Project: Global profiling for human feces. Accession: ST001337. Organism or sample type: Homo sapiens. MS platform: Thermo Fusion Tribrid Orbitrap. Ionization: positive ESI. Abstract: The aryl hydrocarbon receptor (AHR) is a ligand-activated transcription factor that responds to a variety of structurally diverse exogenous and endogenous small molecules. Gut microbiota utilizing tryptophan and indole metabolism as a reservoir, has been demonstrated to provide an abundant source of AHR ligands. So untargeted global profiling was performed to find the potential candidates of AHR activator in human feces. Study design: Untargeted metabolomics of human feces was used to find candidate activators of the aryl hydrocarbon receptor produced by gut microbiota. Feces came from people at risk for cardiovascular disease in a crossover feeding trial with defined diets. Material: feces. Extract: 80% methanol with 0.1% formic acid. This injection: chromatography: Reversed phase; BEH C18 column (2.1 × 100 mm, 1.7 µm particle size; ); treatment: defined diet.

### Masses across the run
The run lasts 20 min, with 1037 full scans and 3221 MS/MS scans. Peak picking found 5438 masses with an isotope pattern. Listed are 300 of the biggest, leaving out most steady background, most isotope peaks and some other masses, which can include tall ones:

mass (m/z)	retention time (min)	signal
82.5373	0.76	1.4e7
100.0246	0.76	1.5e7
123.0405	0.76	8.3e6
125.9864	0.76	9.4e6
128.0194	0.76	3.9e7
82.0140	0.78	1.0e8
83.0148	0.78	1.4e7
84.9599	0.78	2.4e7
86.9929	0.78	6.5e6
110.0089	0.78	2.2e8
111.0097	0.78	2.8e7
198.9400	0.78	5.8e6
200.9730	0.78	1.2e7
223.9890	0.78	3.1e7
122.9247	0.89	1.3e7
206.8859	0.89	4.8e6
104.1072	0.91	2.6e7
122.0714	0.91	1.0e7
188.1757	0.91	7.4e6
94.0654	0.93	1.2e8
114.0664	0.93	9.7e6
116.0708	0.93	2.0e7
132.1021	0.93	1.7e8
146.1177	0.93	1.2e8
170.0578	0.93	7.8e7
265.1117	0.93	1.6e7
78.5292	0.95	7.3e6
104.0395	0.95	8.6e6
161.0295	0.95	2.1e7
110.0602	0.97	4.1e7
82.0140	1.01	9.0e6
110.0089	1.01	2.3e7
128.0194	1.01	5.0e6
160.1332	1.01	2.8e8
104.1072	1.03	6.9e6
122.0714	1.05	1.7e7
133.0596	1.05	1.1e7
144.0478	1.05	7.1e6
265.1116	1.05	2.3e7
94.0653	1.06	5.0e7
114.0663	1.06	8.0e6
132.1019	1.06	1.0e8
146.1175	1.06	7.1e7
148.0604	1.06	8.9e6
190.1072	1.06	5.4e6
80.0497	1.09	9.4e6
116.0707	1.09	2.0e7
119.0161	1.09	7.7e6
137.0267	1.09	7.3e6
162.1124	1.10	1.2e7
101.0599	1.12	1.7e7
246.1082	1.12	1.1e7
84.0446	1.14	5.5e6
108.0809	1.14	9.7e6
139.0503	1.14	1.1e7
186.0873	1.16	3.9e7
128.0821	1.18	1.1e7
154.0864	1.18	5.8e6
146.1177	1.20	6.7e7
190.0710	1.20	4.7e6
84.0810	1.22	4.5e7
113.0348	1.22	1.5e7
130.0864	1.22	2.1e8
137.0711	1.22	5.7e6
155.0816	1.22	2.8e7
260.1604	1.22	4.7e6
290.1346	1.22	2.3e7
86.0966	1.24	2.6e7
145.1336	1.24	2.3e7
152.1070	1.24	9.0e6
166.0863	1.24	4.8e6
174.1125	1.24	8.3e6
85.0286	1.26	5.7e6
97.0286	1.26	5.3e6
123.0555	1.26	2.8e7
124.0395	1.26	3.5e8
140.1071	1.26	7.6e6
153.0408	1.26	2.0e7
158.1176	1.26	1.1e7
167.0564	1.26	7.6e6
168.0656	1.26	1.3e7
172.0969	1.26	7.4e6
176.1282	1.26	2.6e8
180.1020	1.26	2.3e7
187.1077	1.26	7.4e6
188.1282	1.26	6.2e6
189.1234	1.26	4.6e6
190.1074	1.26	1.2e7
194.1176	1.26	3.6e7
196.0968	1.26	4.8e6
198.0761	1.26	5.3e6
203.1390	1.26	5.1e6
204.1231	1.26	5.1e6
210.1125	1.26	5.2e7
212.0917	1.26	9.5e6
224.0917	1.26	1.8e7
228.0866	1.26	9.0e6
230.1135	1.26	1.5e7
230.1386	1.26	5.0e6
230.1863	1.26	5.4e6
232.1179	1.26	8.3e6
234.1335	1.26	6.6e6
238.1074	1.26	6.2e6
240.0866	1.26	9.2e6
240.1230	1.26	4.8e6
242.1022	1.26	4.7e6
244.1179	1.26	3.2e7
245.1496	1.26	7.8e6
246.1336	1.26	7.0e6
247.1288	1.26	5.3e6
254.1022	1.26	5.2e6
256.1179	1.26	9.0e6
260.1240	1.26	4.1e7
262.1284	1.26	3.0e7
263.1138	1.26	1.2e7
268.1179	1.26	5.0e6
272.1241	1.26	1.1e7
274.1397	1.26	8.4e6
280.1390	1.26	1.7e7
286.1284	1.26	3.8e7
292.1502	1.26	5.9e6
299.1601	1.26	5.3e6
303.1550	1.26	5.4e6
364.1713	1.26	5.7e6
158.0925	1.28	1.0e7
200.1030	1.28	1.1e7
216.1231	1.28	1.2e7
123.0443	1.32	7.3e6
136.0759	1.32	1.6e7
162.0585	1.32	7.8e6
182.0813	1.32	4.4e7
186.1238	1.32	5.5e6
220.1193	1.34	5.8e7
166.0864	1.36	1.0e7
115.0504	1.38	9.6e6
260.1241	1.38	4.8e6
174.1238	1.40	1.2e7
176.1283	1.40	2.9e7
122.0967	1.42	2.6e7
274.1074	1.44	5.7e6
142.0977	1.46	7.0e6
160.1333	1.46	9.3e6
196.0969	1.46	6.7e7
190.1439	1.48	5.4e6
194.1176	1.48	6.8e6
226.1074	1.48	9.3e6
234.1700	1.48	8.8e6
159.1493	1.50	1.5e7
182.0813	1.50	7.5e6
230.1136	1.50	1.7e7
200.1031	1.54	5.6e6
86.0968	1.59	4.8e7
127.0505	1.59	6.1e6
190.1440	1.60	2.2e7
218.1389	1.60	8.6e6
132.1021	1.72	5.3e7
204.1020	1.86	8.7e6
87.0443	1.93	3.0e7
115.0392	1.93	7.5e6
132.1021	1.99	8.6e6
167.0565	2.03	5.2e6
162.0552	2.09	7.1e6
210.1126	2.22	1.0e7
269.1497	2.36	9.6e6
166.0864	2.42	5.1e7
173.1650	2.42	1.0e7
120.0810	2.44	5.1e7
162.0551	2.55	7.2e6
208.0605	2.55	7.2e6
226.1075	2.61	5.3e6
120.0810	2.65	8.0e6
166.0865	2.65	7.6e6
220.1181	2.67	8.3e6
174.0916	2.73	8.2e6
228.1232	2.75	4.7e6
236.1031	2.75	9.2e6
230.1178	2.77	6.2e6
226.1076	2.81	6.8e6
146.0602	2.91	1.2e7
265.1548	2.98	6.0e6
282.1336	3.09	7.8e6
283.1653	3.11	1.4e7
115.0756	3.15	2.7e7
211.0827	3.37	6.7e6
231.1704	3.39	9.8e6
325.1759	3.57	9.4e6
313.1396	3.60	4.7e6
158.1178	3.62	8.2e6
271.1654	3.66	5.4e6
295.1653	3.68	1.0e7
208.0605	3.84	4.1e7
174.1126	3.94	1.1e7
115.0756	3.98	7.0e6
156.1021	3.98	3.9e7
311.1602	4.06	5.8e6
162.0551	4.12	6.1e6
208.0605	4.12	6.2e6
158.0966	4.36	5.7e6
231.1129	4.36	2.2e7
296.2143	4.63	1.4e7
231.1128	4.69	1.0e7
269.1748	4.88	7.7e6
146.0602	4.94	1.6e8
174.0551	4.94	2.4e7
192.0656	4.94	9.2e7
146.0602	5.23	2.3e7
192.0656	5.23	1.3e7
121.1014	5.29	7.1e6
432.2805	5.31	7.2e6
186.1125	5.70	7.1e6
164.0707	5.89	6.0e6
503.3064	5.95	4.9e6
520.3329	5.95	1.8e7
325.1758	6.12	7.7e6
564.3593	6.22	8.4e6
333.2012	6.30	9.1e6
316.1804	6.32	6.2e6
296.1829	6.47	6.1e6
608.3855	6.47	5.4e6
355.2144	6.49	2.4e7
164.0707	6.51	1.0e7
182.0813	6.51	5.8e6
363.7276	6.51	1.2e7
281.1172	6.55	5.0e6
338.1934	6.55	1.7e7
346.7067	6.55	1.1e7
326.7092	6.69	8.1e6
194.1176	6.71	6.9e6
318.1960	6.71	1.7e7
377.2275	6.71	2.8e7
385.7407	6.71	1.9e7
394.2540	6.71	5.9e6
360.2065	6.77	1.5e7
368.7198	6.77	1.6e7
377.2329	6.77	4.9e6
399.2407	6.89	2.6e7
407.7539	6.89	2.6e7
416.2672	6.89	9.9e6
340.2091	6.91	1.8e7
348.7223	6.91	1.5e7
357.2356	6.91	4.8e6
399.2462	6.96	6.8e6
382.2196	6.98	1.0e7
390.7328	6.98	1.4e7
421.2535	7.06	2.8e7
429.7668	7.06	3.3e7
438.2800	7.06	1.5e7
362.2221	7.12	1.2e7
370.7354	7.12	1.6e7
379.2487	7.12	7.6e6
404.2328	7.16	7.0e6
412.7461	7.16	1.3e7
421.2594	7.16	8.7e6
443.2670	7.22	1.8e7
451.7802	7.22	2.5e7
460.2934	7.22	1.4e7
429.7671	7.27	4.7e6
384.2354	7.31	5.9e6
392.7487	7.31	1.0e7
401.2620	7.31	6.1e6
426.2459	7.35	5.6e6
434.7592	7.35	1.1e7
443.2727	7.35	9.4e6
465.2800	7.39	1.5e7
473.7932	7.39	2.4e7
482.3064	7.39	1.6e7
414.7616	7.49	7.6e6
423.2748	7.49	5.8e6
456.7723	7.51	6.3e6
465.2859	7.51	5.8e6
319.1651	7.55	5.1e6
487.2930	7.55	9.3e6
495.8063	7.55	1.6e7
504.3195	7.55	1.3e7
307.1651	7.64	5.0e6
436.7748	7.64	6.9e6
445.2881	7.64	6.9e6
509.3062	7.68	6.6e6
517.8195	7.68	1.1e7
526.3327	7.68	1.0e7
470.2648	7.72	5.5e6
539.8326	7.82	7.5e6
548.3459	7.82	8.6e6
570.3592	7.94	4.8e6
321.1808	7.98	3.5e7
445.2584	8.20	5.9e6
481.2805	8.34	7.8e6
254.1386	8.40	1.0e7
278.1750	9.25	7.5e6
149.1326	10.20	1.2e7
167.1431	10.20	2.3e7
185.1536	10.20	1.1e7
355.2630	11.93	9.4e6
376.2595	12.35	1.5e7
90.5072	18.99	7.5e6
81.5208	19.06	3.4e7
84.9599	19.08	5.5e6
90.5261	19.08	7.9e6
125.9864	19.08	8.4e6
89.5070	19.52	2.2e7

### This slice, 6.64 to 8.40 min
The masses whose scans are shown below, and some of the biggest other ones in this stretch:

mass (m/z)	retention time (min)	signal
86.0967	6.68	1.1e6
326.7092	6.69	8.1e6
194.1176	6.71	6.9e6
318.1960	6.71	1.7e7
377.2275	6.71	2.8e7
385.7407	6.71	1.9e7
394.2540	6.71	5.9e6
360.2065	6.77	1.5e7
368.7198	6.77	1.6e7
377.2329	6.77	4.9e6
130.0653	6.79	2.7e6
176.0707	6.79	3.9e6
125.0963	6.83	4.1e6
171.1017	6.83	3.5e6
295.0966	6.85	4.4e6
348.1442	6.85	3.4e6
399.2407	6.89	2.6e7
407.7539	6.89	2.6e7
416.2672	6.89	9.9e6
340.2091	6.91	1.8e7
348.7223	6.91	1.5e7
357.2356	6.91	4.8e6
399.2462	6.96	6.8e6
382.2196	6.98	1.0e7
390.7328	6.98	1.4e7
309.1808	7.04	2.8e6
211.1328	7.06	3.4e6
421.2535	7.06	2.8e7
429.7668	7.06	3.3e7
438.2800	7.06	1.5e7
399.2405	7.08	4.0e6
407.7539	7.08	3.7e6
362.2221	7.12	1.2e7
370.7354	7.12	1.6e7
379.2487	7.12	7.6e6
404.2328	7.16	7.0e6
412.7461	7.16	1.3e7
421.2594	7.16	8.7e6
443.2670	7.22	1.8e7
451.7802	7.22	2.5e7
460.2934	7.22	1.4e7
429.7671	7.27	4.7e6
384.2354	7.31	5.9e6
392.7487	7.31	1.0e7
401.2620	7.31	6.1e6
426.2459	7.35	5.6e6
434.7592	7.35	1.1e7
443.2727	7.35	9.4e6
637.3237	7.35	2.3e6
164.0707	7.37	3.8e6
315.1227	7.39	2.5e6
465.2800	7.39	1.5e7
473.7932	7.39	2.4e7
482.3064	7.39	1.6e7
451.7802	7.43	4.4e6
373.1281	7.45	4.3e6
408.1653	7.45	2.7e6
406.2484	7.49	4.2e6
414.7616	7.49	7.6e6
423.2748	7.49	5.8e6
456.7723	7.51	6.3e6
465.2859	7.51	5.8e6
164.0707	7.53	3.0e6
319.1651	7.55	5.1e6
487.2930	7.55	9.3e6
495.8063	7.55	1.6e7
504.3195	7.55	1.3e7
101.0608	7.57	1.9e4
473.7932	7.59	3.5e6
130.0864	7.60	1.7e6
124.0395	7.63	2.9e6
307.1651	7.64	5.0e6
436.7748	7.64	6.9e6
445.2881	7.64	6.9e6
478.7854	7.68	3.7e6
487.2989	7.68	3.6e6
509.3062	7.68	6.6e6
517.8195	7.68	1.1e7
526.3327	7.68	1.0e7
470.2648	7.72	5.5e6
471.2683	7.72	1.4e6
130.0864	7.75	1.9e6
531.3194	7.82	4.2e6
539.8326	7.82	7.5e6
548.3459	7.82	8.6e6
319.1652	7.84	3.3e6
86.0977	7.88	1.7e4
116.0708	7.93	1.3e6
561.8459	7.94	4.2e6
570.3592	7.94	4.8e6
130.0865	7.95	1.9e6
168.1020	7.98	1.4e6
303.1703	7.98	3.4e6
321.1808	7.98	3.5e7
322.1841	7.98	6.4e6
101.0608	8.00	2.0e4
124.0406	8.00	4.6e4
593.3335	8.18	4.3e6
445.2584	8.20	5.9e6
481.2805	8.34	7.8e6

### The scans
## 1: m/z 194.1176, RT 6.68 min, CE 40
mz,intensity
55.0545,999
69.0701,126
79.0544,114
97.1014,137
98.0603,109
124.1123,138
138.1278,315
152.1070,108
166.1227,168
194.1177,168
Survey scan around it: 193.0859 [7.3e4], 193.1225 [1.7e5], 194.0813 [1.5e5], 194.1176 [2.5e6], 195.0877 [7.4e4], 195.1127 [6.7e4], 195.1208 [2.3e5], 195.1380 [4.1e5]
Composition C11H16NO2+; not identified further. (p = 0.96).
Annotated peaks:
m/z 55.0545 C4H7+
m/z 69.0701 C5H9+
m/z 79.0544 C6H7+
m/z 97.1014 C7H13+ (loss of C4H3NO2)
m/z 98.0603 C5H8NO+ (loss of C6H8O)
m/z 124.1123 C8H14N+ (loss of C3H2O2)
m/z 138.1278 C9H16N+ (loss of C2O2)
m/z 152.1070 C9H14NO+ (loss of C2H2O)
m/z 166.1227 C10H16NO+ (loss of CO)
m/z 194.1177 C11H16NO2+ precursor

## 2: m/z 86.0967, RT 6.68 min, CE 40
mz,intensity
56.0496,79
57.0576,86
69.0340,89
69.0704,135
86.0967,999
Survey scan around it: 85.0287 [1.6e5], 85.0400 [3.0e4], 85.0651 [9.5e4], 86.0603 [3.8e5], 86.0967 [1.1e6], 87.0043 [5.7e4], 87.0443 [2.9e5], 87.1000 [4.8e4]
Ion C5H12N+, likely [M+H]+ of C5H11N; structure open. (p = 0.71).
Annotated peaks:
m/z 56.0496 C3H6N+ (loss of C2H6)
m/z 69.0704 C5H9+ (loss of NH3)
m/z 86.0967 C5H12N+ precursor

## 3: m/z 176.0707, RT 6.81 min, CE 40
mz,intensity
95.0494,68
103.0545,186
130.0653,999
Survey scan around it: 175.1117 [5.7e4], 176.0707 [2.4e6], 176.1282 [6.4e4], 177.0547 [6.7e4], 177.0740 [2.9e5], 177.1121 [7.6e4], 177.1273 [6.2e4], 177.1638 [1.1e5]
Ion C10H10NO2+, likely [M+H]+ of C10H9NO2; structure open. (p = 0.98).
Annotated peaks:
m/z 95.0494 C6H7O+ (loss of C4H3NO)
m/z 103.0545 C8H7+ (loss of C2H3NO2)
m/z 130.0653 C9H8N+ (loss of CH2O2)
Chance of each structure for C10H9NO2 [M+H]+:
Indole-3-acetic acid, O=C(O)Cc1c[nH]c2ccccc12: 0.23
3,4-dihydroisoquinoline-1-carboxylic acid, O=C(O)C1=NCCc2ccccc21: 0.04
something else: 0.73

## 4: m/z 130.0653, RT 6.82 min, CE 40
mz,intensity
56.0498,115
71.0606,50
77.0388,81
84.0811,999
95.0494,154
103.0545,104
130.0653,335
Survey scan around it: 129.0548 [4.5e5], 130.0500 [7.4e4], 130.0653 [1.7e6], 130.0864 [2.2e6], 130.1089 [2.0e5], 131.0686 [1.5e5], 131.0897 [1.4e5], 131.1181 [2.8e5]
Elutes with scan 3, whose fragments include this mass, so it may be a piece formed before the scan. Going by this scan only: Tentative composition C9H8N+. Some main peaks are unassigned, so the spectrum may be mixed. The spectrum may be mixed.

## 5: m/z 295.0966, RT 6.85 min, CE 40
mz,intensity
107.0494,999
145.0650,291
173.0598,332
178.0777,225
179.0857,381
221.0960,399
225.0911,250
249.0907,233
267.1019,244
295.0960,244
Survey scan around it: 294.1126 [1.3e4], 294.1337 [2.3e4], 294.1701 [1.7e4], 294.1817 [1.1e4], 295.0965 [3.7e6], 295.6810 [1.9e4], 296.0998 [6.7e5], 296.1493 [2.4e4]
Composition C18H15O4+; not identified further. (p = 0.99).
Annotated peaks:
m/z 107.0494 C7H7O+
m/z 145.0650 C10H9O+
m/z 173.0598 C11H9O2+
m/z 178.0777 C14H10+•
m/z 179.0857 C14H11+
m/z 221.0960 C16H13O+ (loss of C2H2O3)
m/z 225.0911 C15H13O2+ (loss of C3H2O2)
m/z 249.0907 C17H13O2+ (loss of CH2O2)
m/z 267.1019 C17H15O3+ (loss of CO)
m/z 295.0960 C18H15O4+ precursor

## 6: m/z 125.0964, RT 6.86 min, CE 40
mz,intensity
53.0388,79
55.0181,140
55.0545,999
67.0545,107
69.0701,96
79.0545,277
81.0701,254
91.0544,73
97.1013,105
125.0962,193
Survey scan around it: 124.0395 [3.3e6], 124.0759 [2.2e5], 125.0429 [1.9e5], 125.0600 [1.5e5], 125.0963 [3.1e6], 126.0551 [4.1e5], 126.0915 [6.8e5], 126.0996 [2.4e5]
Ion C8H13O+, likely [M+H]+ of C8H12O; structure open. (p = 0.76).
Annotated peaks:
m/z 53.0388 C4H5+ (loss of C4H8O)
m/z 55.0181 C3H3O+ (loss of C5H10)
m/z 55.0545 C4H7+ (loss of C4H6O)
m/z 67.0545 C5H7+ (loss of C3H6O)
m/z 69.0701 C5H9+ (loss of C3H4O)
m/z 79.0545 C6H7+ (loss of C2H6O)
m/z 81.0701 C6H9+ (loss of C2H4O)
m/z 91.0544 C7H7+
m/z 97.1013 C7H13+ (loss of CO)
m/z 125.0962 C8H13O+ precursor

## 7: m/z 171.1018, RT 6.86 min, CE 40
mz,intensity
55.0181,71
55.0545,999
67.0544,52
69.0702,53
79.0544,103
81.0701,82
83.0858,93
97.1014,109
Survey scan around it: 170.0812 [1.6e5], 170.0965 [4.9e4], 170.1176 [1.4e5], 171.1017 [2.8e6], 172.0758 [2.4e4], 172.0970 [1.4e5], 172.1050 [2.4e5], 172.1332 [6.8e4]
Ion C9H15O3+, likely [M+H]+ of C9H14O3; structure open. (p = 0.75). Class: Lactones.
Annotated peaks:
m/z 55.0181 C3H3O+
m/z 55.0545 C4H7+
m/z 67.0544 C5H7+
m/z 69.0702 C5H9+
m/z 79.0544 C6H7+ (loss of C3H8O3)
m/z 81.0701 C6H9+ (loss of C3H6O3)
m/z 83.0858 C6H11+ (loss of C3H4O3)
m/z 97.1014 C7H13+ (loss of C2H2O3)

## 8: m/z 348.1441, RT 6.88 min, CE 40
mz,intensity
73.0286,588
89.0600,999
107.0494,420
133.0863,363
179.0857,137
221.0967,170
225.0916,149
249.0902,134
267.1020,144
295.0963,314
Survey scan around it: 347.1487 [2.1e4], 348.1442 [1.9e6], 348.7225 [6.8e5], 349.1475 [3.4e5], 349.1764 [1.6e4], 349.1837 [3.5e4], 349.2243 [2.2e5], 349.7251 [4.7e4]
Ion C18H22NO6+, likely [M+NH4]+ of C18H18O6; structure open. (p = 0.88).
Annotated peaks:
m/z 73.0286 C3H5O2+
m/z 89.0600 C4H9O2+
m/z 107.0494 C7H7O+
m/z 133.0863 C6H13O3+
m/z 179.0857 C14H11+
m/z 221.0967 C16H13O+
m/z 225.0916 C15H13O2+
m/z 267.1020 C17H15O3+
m/z 295.0963 C18H15O4+ (loss of 2 H2O + NH3)

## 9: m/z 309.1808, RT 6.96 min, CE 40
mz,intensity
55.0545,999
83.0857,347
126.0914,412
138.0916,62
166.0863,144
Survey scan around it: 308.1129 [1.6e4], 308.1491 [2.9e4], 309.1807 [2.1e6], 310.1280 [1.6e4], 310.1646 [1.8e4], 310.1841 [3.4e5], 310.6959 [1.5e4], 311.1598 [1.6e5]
Composition C16H25N2O4+; not identified further. This scan alone may not settle the call. (p = 0.95).
Annotated peaks:
m/z 55.0545 C4H7+
m/z 83.0857 C6H11+
m/z 126.0914 C7H12NO+
m/z 138.0916 C8H12NO+
m/z 166.0863 C9H12NO2+

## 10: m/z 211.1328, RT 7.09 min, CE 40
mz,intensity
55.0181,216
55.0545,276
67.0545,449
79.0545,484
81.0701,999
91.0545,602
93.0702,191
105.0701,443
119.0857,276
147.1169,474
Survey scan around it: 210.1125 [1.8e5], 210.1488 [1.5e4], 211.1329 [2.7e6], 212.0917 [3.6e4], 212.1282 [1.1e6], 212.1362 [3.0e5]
Composition C12H19O3+; not identified further. (p = 1.00).
Annotated peaks:
m/z 55.0181 C3H3O+
m/z 55.0545 C4H7+
m/z 67.0545 C5H7+
m/z 79.0545 C6H7+
m/z 81.0701 C6H9+
m/z 91.0545 C7H7+
m/z 93.0702 C7H9+
m/z 105.0701 C8H9+
m/z 119.0857 C9H11+ (loss of C3H8O3)
m/z 147.1169 C11H15+ (loss of CH2O2 + H2O)

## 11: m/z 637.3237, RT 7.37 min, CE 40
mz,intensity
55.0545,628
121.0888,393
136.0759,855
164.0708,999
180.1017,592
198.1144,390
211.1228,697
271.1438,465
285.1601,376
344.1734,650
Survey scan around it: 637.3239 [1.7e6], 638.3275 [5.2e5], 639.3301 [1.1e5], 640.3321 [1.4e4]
Not annotated.

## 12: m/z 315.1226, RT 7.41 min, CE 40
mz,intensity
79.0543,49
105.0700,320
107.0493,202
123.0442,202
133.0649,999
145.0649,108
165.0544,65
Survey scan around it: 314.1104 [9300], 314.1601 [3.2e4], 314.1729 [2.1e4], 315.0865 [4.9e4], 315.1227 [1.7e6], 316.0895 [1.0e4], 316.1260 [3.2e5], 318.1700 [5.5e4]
Ion C18H19O5+, likely [M+H]+ of C18H18O5; structure open. (p = 0.94).
Annotated peaks:
m/z 79.0543 C6H7+
m/z 105.0700 C8H9+
m/z 107.0493 C7H7O+
m/z 123.0442 C7H7O2+
m/z 133.0649 C9H9O+
m/z 145.0649 C10H9O+
m/z 165.0544 C9H9O3+
Chance of each structure for C18H18O5 [M+H]+:
5-Hydroxyenterolactone, O=C1OCC(Cc2cccc(O)c2)C1Cc1cc(O)cc(O)c1: 0.26
4'-Hydroxyenterolactone, O=C1OCC(Cc2ccc(O)c(O)c2)C1Cc1cccc(O)c1: 0.10
4-Hydroxyenterolactone, O=C1OCC(Cc2cccc(O)c2)C1Cc1ccc(O)c(O)c1: 0.08
6'-Hydroxyenterolactone, O=C1OCC(Cc2cc(O)ccc2O)C1Cc1cccc(O)c1: 0.04
6-Hydroxyenterolactone, O=C1OCC(Cc2cccc(O)c2)C1Cc1cc(O)ccc1O: 0.04
something else: 0.48

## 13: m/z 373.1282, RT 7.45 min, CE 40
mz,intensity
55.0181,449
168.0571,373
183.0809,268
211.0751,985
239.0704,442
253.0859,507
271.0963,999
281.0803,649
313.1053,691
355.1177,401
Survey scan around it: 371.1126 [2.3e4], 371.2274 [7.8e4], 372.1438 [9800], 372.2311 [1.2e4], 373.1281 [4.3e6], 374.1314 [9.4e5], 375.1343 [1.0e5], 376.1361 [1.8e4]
Precursor loses H2O to 355.1177, C6H10O5 to 211.0751.

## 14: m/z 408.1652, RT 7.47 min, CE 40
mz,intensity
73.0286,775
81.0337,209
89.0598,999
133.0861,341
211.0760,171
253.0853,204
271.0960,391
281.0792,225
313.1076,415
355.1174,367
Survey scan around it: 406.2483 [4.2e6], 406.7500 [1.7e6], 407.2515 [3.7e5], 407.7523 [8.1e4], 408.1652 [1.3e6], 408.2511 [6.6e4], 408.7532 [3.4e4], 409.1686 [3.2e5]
Unknown.

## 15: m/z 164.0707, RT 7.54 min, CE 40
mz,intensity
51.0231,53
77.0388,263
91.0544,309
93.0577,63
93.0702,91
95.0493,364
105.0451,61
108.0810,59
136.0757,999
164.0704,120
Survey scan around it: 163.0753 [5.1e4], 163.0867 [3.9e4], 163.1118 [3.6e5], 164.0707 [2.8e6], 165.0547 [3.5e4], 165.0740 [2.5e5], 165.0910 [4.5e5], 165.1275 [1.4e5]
Composition C9H10NO2+; not identified further. (p = 1.00).
Annotated peaks:
m/z 51.0231 C4H3+
m/z 77.0388 C6H5+ (loss of C3H5NO2)
m/z 91.0544 C7H7+ (loss of C2H3NO2)
m/z 93.0702 C7H9+ (loss of C2HNO2)
m/z 95.0493 C6H7O+ (loss of C3H3NO)
m/z 108.0810 C7H10N+ (loss of C2O2)
m/z 136.0757 C8H10NO+ (loss of CO)
m/z 164.0704 C9H10NO2+ precursor

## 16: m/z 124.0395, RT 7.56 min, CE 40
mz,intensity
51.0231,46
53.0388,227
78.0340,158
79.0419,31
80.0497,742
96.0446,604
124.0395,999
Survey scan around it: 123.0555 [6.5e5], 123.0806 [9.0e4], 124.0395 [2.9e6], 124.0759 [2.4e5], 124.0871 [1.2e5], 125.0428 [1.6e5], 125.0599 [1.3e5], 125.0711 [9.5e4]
[M+H]+ of nicotinic acid (C6H5NO2); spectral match. O=C(O)c1cccnc1 Ambiguous: Isonicotinic acid (O=C(O)c1ccncc1) fits too.
Annotated peaks:
m/z 53.0388 C4H5+ (loss of C2HNO2)
m/z 78.0340 C5H4N+ (loss of CH2O2)
m/z 80.0497 C5H6N+ (loss of CO2)
m/z 96.0446 C5H6NO+ (loss of CO)
m/z 124.0395 C6H6NO2+ precursor

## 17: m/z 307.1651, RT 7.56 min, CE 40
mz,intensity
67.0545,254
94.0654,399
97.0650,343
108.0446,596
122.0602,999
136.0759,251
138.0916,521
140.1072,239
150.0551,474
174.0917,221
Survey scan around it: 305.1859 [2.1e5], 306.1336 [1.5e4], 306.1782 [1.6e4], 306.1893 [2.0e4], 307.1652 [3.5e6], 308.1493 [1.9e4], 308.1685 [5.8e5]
Ion C16H23N2O4+, likely [M+H]+ of C16H22N2O4; structure open. (p = 0.86).
Annotated peaks:
m/z 67.0545 C5H7+
m/z 94.0654 C6H8N+
m/z 97.0650 C6H9O+
m/z 108.0446 C6H6NO+
m/z 122.0602 C7H8NO+
m/z 136.0759 C8H10NO+
m/z 138.0916 C8H12NO+
m/z 140.1072 C8H14NO+
m/z 150.0551 C8H8NO2+
m/z 174.0917 C11H12NO+

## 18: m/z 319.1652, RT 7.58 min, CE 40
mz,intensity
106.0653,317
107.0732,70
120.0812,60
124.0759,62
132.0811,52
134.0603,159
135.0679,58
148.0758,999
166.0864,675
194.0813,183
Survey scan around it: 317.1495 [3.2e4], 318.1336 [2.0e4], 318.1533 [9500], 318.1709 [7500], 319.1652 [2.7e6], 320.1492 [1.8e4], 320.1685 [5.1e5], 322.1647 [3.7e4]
Ion C17H23N2O4+, likely [M+H]+ of C17H22N2O4; structure open. (p = 0.86).
Annotated peaks:
m/z 106.0653 C7H8N+
m/z 120.0812 C8H10N+
m/z 124.0759 C7H10NO+
m/z 132.0811 C9H10N+
m/z 134.0603 C8H8NO+
m/z 148.0758 C9H10NO+
m/z 166.0864 C9H12NO2+
m/z 194.0813 C10H12NO3+

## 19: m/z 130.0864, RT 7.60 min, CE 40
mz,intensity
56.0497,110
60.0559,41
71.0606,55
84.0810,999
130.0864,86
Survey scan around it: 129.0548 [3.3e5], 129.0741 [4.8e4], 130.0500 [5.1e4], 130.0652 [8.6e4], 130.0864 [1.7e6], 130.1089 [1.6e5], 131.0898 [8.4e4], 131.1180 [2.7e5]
Ion C6H12NO2+, likely [M+H]+ of C6H11NO2; structure open. (p = 0.99). Class: Carboxylic acids and derivatives.
Annotated peaks:
m/z 56.0497 C3H6N+ (loss of C3H6O2)
m/z 84.0810 C5H10N+ (loss of CH2O2)
m/z 130.0864 C6H12NO2+ precursor
Chance of each structure for C6H11NO2 [M+H]+:
Pipecolic acid, O=C(O)C1CCCCN1: 0.38
cycloleucine, NC1(C(=O)O)CCCC1: 0.04
N-Methyl-L-proline, CN1CCCC1C(=O)O: 0.04
something else: 0.54

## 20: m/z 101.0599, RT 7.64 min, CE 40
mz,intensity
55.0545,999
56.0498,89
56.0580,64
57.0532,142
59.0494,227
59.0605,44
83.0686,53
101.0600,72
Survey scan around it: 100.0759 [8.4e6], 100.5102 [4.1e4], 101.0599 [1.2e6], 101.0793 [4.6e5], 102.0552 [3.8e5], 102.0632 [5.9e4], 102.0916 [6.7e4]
Ion C5H9O2+, likely [M+H]+ of C5H8O2; structure open. (p = 0.98).
Annotated peaks:
m/z 55.0545 C4H7+ (loss of CH2O2)
m/z 59.0494 C3H7O+ (loss of C2H2O)
m/z 101.0600 C5H9O2+ precursor
Chance of each structure for C5H8O2 [M+H]+:
5-valerolactone, O=C1CCCCO1: 0.44
Gamma-Valerolactone, CC1CCC(=O)O1: 0.05
something else: 0.51

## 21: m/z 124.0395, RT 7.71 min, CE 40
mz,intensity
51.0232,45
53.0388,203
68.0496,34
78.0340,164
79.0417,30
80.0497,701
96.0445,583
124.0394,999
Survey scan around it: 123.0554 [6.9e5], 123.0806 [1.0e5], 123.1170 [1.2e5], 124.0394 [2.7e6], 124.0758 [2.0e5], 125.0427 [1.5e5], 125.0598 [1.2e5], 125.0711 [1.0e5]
[M+H]+, C6H5NO2, O=C(O)c1cccnc1, nicotinic acid [level 2] The isomer Isonicotinic acid (O=C(O)c1ccncc1) fits about as well.
Annotated peaks:
m/z 53.0388 C4H5+ (loss of C2HNO2)
m/z 68.0496 C4H6N+ (loss of C2O2)
m/z 78.0340 C5H4N+ (loss of CH2O2)
m/z 80.0497 C5H6N+ (loss of CO2)
m/z 96.0445 C5H6NO+ (loss of CO)
m/z 124.0394 C6H6NO2+ precursor

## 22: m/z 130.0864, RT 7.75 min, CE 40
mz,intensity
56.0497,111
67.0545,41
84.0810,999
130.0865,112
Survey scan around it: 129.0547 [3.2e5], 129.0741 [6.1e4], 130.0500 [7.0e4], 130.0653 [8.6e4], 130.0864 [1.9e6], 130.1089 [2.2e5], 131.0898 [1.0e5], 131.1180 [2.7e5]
Ion C6H12NO2+, likely [M+H]+ of C6H11NO2; structure open. (p = 0.99).
Annotated peaks:
m/z 56.0497 C3H6N+ (loss of C3H6O2)
m/z 67.0545 C5H7+ (loss of CH5NO2)
m/z 84.0810 C5H10N+ (loss of CH2O2)
m/z 130.0865 C6H12NO2+ precursor
Chance of each structure for C6H11NO2 [M+H]+:
Pipecolic acid, O=C(O)C1CCCCN1: 0.38
cycloleucine, NC1(C(=O)O)CCCC1: 0.04
N-Methyl-L-proline, CN1CCCC1C(=O)O: 0.04
something else: 0.54

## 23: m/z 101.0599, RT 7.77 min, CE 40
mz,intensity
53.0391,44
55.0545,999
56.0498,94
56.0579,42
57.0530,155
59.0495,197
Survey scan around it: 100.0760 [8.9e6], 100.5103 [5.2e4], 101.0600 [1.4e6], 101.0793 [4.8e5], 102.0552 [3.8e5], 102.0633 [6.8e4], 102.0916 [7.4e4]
Ion C5H9O2+, likely [M+H]+ of C5H8O2; structure open. (p = 0.99).
Annotated peaks:
m/z 53.0391 C4H5+ (loss of CH4O2)
m/z 55.0545 C4H7+ (loss of CH2O2)
m/z 59.0495 C3H7O+ (loss of C2H2O)
Chance of each structure for C5H8O2 [M+H]+:
5-valerolactone, O=C1CCCCO1: 0.44
Gamma-Valerolactone, CC1CCC(=O)O1: 0.05
something else: 0.51

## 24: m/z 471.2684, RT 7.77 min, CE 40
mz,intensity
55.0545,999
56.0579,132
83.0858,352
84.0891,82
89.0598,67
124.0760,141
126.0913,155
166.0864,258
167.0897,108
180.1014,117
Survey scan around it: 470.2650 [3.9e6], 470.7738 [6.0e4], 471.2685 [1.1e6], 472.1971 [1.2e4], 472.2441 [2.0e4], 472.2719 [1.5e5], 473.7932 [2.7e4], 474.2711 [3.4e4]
Unassigned.

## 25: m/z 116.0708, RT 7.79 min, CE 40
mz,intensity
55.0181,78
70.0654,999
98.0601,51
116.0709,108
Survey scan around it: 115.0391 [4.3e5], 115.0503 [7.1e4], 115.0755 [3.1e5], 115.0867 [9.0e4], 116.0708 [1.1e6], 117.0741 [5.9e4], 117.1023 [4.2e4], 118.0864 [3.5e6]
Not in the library, but it fragments like 5-aminolevulinic acid (NCC(=O)CCC(=O)O) offset by -15.9949 = -O. Likely C5H9NO2, observed as [M+H]+. Probably one oxygen fewer (a deoxy form); the site is not known. The link is tentative.
Annotated peaks:
m/z 55.0181 C3H3O+ (loss of C2H7NO)
m/z 70.0654 C4H8N+ (loss of CH2O2)
m/z 98.0601 C5H8NO+ (loss of H2O)
m/z 116.0709 C5H10NO2+ precursor

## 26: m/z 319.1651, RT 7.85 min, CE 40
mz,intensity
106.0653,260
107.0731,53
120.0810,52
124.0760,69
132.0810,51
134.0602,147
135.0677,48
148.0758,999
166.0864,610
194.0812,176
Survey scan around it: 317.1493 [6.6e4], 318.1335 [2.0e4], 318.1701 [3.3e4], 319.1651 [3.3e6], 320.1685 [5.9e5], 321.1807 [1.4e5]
Ion C17H23N2O4+, likely [M+H]+ of C17H22N2O4; structure open. (p = 0.86).
Annotated peaks:
m/z 106.0653 C7H8N+
m/z 120.0810 C8H10N+
m/z 124.0760 C7H10NO+
m/z 132.0810 C9H10N+
m/z 134.0602 C8H8NO+
m/z 148.0758 C9H10NO+
m/z 166.0864 C9H12NO2+
m/z 194.0812 C10H12NO3+

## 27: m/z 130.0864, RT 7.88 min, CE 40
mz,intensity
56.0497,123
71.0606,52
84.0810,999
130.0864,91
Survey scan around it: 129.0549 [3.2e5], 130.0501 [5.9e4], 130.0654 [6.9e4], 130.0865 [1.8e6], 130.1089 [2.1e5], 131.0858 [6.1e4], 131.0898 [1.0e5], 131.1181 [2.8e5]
Ion C6H12NO2+, likely [M+H]+ of C6H11NO2; structure open. (p = 0.99). Class: Carboxylic acids and derivatives.
Annotated peaks:
m/z 56.0497 C3H6N+ (loss of C3H6O2)
m/z 84.0810 C5H10N+ (loss of CH2O2)
m/z 130.0864 C6H12NO2+ precursor
Chance of each structure for C6H11NO2 [M+H]+:
Pipecolic acid, O=C(O)C1CCCCN1: 0.38
cycloleucine, NC1(C(=O)O)CCCC1: 0.04
N-Methyl-L-proline, CN1CCCC1C(=O)O: 0.04
something else: 0.54

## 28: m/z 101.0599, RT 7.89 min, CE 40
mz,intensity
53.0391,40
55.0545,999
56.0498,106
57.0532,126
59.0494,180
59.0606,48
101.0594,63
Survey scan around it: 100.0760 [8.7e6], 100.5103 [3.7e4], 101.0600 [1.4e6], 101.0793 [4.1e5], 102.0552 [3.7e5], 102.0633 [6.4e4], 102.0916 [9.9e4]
Ion C5H9O2+, likely [M+H]+ of C5H8O2; structure open. (p = 0.99).
Annotated peaks:
m/z 53.0391 C4H5+ (loss of CH4O2)
m/z 55.0545 C4H7+ (loss of CH2O2)
m/z 59.0494 C3H7O+ (loss of C2H2O)
m/z 101.0594 C5H9O2+ precursor
Chance of each structure for C5H8O2 [M+H]+:
5-valerolactone, O=C1CCCCO1: 0.44
Gamma-Valerolactone, CC1CCC(=O)O1: 0.05
something else: 0.51

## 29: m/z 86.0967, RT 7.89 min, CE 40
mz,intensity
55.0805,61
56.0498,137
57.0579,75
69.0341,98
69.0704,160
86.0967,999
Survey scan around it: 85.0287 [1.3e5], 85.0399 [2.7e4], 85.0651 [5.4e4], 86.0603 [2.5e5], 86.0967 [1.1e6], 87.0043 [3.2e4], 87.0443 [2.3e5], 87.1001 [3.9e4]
Ion C5H12N+, likely [M+H]+ of C5H11N; structure open. (p = 0.77).
Annotated peaks:
m/z 56.0498 C3H6N+ (loss of C2H6)
m/z 69.0704 C5H9+ (loss of NH3)
m/z 86.0967 C5H12N+ precursor
Chance of each structure for C5H11N [M+H]+:
Cyclopentylamine, NC1CCCC1: 0.31
pent-1-en-3-amine, C=CC(N)CC: 0.09
pent-2-en-3-amine, CC=C(N)CC: 0.07
something else: 0.53

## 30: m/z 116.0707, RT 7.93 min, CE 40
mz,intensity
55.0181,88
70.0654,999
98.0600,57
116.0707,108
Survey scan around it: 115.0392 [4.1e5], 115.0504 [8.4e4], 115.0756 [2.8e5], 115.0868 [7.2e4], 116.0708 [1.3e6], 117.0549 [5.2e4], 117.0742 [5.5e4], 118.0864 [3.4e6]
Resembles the [M+H]+ spectrum of 5-aminolevulinic acid (NCC(=O)CCC(=O)O, m/z 132.0655); the precursor differs by -O. Ion C5H10NO2+, neutral C5H9NO2. Suggests one oxygen fewer (a deoxy form). The link is tentative.
Annotated peaks:
m/z 55.0181 C3H3O+ (loss of C2H7NO)
m/z 70.0654 C4H8N+ (loss of CH2O2)
m/z 98.0600 C5H8NO+ (loss of H2O)
m/z 116.0707 C5H10NO2+ precursor

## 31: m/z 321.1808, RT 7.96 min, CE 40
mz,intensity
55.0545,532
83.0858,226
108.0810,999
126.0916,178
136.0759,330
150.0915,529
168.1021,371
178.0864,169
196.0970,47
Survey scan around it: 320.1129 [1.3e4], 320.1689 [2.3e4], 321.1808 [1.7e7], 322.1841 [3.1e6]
Ion C17H25N2O4+, likely [M+H]+ of C17H24N2O4; structure open. (p = 0.88).
Annotated peaks:
m/z 55.0545 C4H7+
m/z 83.0858 C6H11+
m/z 108.0810 C7H10N+
m/z 126.0916 C7H12NO+
m/z 136.0759 C8H10NO+
m/z 150.0915 C9H12NO+
m/z 168.1021 C9H14NO2+
m/z 178.0864 C10H12NO2+
m/z 196.0970 C10H14NO3+

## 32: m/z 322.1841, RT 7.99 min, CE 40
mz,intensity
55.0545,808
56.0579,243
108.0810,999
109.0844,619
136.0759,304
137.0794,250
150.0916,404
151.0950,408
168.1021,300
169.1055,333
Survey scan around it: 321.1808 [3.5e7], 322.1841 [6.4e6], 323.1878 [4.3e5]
Ion C17H25N2O4+, likely [M+H]+ of C17H24N2O4; structure open. What was isolated is the M+1 isotope of that ion. (p = 0.81)

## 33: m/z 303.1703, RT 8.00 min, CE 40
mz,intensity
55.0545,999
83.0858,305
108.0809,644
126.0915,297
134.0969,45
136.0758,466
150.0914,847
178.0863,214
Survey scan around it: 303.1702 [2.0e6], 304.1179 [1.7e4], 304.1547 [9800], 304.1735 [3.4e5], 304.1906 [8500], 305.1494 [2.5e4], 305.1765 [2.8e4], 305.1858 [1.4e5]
Elutes with scan 31, and the two masses fit one molecule, C17H24N2O4, as [M+H]+ there and [M+H-H2O]+ here. The ion is then C17H23N2O3+.
Annotated peaks:
m/z 55.0545 C4H7+
m/z 83.0858 C6H11+
m/z 108.0809 C7H10N+
m/z 126.0915 C7H12NO+
m/z 134.0969 C9H12N+
m/z 136.0758 C8H10NO+
m/z 150.0914 C9H12NO+
m/z 178.0863 C10H12NO2+

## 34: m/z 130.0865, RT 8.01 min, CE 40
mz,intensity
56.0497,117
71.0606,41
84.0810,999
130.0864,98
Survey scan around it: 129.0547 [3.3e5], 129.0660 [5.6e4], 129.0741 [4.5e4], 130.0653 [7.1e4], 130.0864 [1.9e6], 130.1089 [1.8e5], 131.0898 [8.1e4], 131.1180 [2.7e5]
Ion C6H12NO2+, likely [M+H]+ of C6H11NO2; structure open. (p = 0.99).
Annotated peaks:
m/z 56.0497 C3H6N+ (loss of C3H6O2)
m/z 84.0810 C5H10N+ (loss of CH2O2)
m/z 130.0864 C6H12NO2+ precursor
Chance of each structure for C6H11NO2 [M+H]+:
Pipecolic acid, O=C(O)C1CCCCN1: 0.38
cycloleucine, NC1(C(=O)O)CCCC1: 0.04
N-Methyl-L-proline, CN1CCCC1C(=O)O: 0.04
something else: 0.54

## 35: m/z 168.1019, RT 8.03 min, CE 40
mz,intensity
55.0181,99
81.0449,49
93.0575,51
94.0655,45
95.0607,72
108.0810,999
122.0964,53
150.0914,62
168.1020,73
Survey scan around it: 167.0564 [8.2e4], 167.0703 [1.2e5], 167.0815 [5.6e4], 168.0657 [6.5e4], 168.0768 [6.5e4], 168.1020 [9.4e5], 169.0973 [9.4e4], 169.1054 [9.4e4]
Elutes with scan 31, whose fragments include this mass, so it may be a piece broken off in the ion source. From this scan alone: Composition C9H14NO2+; not identified further. (p = 1.00).
Annotated peaks:
m/z 55.0181 C3H3O+
m/z 94.0655 C6H8N+ (loss of C3H6O2)
m/z 108.0810 C7H10N+ (loss of C2H4O2)
m/z 122.0964 C8H12N+ (loss of CH2O2)
m/z 150.0914 C9H12NO+ (loss of H2O)
m/z 168.1020 C9H14NO2+ precursor

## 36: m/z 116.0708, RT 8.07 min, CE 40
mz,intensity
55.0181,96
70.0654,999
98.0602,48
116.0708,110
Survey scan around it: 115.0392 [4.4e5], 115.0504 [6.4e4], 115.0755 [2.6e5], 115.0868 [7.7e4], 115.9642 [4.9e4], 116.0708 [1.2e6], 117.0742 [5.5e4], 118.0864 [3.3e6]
Ion C5H10NO2+, likely [M+H]+ of C5H9NO2; structure open. (p = 0.93).
Annotated peaks:
m/z 55.0181 C3H3O+ (loss of C2H7NO)
m/z 70.0654 C4H8N+ (loss of CH2O2)
m/z 98.0602 C5H8NO+ (loss of H2O)
m/z 116.0708 C5H10NO2+ precursor
Chance of each structure for C5H9NO2 [M+H]+:
Proline, O=C(O)C1CCCN1: 0.48
4-iminopentanoic acid, CC(=N)CCC(=O)O: 0.06
something else: 0.46

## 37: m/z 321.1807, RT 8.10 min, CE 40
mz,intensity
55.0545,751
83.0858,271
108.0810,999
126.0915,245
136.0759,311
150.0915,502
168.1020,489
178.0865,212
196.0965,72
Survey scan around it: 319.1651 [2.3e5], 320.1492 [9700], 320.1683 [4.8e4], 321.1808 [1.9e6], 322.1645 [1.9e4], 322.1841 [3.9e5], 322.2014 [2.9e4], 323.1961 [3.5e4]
Ion C17H25N2O4+, likely [M+H]+ of C17H24N2O4; structure open. (p = 0.88).
Annotated peaks:
m/z 55.0545 C4H7+
m/z 83.0858 C6H11+
m/z 108.0810 C7H10N+
m/z 126.0915 C7H12NO+
m/z 136.0759 C8H10NO+
m/z 150.0915 C9H12NO+
m/z 168.1020 C9H14NO2+
m/z 178.0865 C10H12NO2+
m/z 196.0965 C10H14NO3+

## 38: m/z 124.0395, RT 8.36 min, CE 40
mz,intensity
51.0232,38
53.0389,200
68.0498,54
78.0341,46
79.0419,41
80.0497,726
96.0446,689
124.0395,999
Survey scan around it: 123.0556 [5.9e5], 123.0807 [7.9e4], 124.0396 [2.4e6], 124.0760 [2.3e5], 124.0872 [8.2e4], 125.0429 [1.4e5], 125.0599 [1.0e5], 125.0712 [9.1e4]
Neutral formula C6H5NO2 ([M+H]+); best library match nicotinic acid, SMILES O=C(O)c1cccnc1. Could also be Isonicotinic acid (O=C(O)c1ccncc1).
Annotated peaks:
m/z 53.0389 C4H5+ (loss of C2HNO2)
m/z 68.0498 C4H6N+ (loss of C2O2)
m/z 78.0341 C5H4N+ (loss of CH2O2)
m/z 80.0497 C5H6N+ (loss of CO2)
m/z 96.0446 C5H6NO+ (loss of CO)
m/z 124.0395 C6H6NO2+ precursor

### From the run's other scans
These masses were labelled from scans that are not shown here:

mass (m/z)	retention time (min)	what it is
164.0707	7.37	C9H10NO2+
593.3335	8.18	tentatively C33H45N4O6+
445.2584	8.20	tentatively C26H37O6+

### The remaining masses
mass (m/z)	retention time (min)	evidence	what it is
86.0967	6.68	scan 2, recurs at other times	probably C5H11N [M+H]+ (perhaps background, or a peak's tail)
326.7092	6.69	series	probably an ethoxylated polymer, in a series with steps of C2H4O
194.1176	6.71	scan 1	C11H16NO2+
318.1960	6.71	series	probably an ethoxylated polymer, in a series with steps of C2H4O
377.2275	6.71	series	probably an ethoxylated polymer, in a series with steps of C2H4O
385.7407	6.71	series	probably an ethoxylated polymer, in a series with steps of C2H4O
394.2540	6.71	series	probably an ethoxylated polymer, in a series with steps of C2H4O
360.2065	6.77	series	probably an ethoxylated polymer, in a series with steps of C2H4O
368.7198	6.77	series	probably an ethoxylated polymer, in a series with steps of C2H4O
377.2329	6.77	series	probably an ethoxylated polymer, in a series with steps of C2H4O
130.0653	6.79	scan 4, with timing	C9H8N+, probably an in-source fragment of the molecule that gives 176.0707 (C10H9NO2)
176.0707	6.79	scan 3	probably C10H9NO2 [M+H]+
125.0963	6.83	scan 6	probably C8H12O [M+H]+
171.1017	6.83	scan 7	probably C9H14O3 [M+H]+
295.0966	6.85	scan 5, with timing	probably [M+H-2H2O]+ of the molecule that gives 348.1442 (C18H18O6)
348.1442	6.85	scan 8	probably C18H18O6 [M+NH4]+
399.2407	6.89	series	probably an ethoxylated polymer, in a series with steps of C2H4O
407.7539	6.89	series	probably an ethoxylated polymer, in a series with steps of C2H4O
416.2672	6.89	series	probably an ethoxylated polymer, in a series with steps of C2H4O
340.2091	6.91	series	probably an ethoxylated polymer, in a series with steps of C2H4O
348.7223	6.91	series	probably an ethoxylated polymer, in a series with steps of C2H4O
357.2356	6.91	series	probably an ethoxylated polymer, in a series with steps of C2H4O
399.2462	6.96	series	probably an ethoxylated polymer, in a series with steps of C2H4O
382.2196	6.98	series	probably an ethoxylated polymer, in a series with steps of C2H4O
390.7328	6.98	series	probably an ethoxylated polymer, in a series with steps of C2H4O
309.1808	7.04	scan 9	probably C16H25N2O4+
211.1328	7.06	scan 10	C12H19O3+
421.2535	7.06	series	probably an ethoxylated polymer, in a series with steps of C2H4O
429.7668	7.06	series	probably an ethoxylated polymer, in a series with steps of C2H4O
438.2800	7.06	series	probably an ethoxylated polymer, in a series with steps of C2H4O
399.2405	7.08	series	probably an ethoxylated polymer, in a series with steps of C2H4O
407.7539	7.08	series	probably an ethoxylated polymer, in a series with steps of C2H4O
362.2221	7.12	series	probably an ethoxylated polymer, in a series with steps of C2H4O
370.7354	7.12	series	probably an ethoxylated polymer, in a series with steps of C2H4O
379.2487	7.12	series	probably an ethoxylated polymer, in a series with steps of C2H4O
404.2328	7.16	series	probably an ethoxylated polymer, in a series with steps of C2H4O
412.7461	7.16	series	probably an ethoxylated polymer, in a series with steps of C2H4O
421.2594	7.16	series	probably an ethoxylated polymer, in a series with steps of C2H4O
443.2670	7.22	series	probably an ethoxylated polymer, in a series with steps of C2H4O
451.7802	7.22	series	probably an ethoxylated polymer, in a series with steps of C2H4O
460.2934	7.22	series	probably an ethoxylated polymer, in a series with steps of C2H4O
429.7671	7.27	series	probably an ethoxylated polymer, in a series with steps of C2H4O
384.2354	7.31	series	probably an ethoxylated polymer, in a series with steps of C2H4O
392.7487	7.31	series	probably an ethoxylated polymer, in a series with steps of C2H4O
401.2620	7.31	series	probably an ethoxylated polymer, in a series with steps of C2H4O
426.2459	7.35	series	probably an ethoxylated polymer, in a series with steps of C2H4O
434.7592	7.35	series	probably an ethoxylated polymer, in a series with steps of C2H4O
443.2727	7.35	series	probably an ethoxylated polymer, in a series with steps of C2H4O
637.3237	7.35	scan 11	unknown
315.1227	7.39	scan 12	probably C18H18O5 [M+H]+
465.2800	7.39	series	probably an ethoxylated polymer, in a series with steps of C2H4O
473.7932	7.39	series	probably an ethoxylated polymer, in a series with steps of C2H4O
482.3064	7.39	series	probably an ethoxylated polymer, in a series with steps of C2H4O
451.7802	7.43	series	probably an ethoxylated polymer, in a series with steps of C2H4O
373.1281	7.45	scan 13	unknown
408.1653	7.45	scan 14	unknown
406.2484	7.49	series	probably an ethoxylated polymer, in a series with steps of C2H4O
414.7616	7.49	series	probably an ethoxylated polymer, in a series with steps of C2H4O
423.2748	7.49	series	probably an ethoxylated polymer, in a series with steps of C2H4O
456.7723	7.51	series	probably an ethoxylated polymer, in a series with steps of C2H4O
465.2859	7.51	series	probably an ethoxylated polymer, in a series with steps of C2H4O
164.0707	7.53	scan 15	C9H10NO2+
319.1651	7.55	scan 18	probably C17H22N2O4 [M+H]+
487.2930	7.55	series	probably an ethoxylated polymer, in a series with steps of C2H4O
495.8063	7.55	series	probably an ethoxylated polymer, in a series with steps of C2H4O
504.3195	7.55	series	probably an ethoxylated polymer, in a series with steps of C2H4O
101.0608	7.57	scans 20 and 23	probably C5H8O2 [M+H]+
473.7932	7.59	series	probably an ethoxylated polymer, in a series with steps of C2H4O
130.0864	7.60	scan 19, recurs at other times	probably C6H11NO2 [M+H]+ (perhaps background, or a peak's tail)
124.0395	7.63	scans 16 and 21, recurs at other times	putatively nicotinic acid or an isomer, C6H5NO2 [M+H]+ (perhaps background, or a peak's tail)
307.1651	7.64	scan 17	probably C16H22N2O4 [M+H]+
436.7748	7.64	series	probably an ethoxylated polymer, in a series with steps of C2H4O
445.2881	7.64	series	probably an ethoxylated polymer, in a series with steps of C2H4O
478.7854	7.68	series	probably an ethoxylated polymer, in a series with steps of C2H4O
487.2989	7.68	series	probably an ethoxylated polymer, in a series with steps of C2H4O
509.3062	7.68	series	probably an ethoxylated polymer, in a series with steps of C2H4O
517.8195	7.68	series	probably an ethoxylated polymer, in a series with steps of C2H4O
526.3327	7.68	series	probably an ethoxylated polymer, in a series with steps of C2H4O
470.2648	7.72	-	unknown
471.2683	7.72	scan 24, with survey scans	probably an isotope peak of 470.2648
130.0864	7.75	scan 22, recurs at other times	probably C6H11NO2 [M+H]+ (perhaps background, or a peak's tail)
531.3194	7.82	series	probably an ethoxylated polymer, in a series with steps of C2H4O
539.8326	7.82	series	probably an ethoxylated polymer, in a series with steps of C2H4O
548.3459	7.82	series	probably an ethoxylated polymer, in a series with steps of C2H4O
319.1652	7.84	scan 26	probably C17H22N2O4 [M+H]+
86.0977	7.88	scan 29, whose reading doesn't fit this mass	unknown
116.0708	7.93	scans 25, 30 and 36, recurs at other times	probably C5H9NO2 [M+H]+ (perhaps background, or a peak's tail)
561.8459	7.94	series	probably an ethoxylated polymer, in a series with steps of C2H4O
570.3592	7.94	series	probably an ethoxylated polymer, in a series with steps of C2H4O
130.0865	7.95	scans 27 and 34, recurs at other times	probably C6H11NO2 [M+H]+ (perhaps background, or a peak's tail)
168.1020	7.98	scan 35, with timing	C9H14NO2+, probably an in-source fragment of the molecule that gives 321.1808 (C17H24N2O4)
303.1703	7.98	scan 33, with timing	probably [M+H-H2O]+ of the molecule that gives 321.1808 (C17H24N2O4)
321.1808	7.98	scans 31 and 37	probably C17H24N2O4 [M+H]+
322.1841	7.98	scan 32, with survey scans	probably an isotope peak of 321.1808
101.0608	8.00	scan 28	probably C5H8O2 [M+H]+
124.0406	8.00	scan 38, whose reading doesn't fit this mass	unknown
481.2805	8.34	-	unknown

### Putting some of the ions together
- At 6.79 min, 2 masses probably come from one molecule, C10H9NO2: 176.0707 [M+H]+ and 130.0653 fragment.
- At 6.85 min, 2 masses probably come from one molecule, C18H18O6: 348.1442 [M+NH4]+ and 295.0966 [M+H-2H2O]+.
- At 7.98 min, 3 masses probably come from one molecule, C17H24N2O4: 321.1808 [M+H]+, 303.1703 [M+H-H2O]+ and 168.1020 fragment.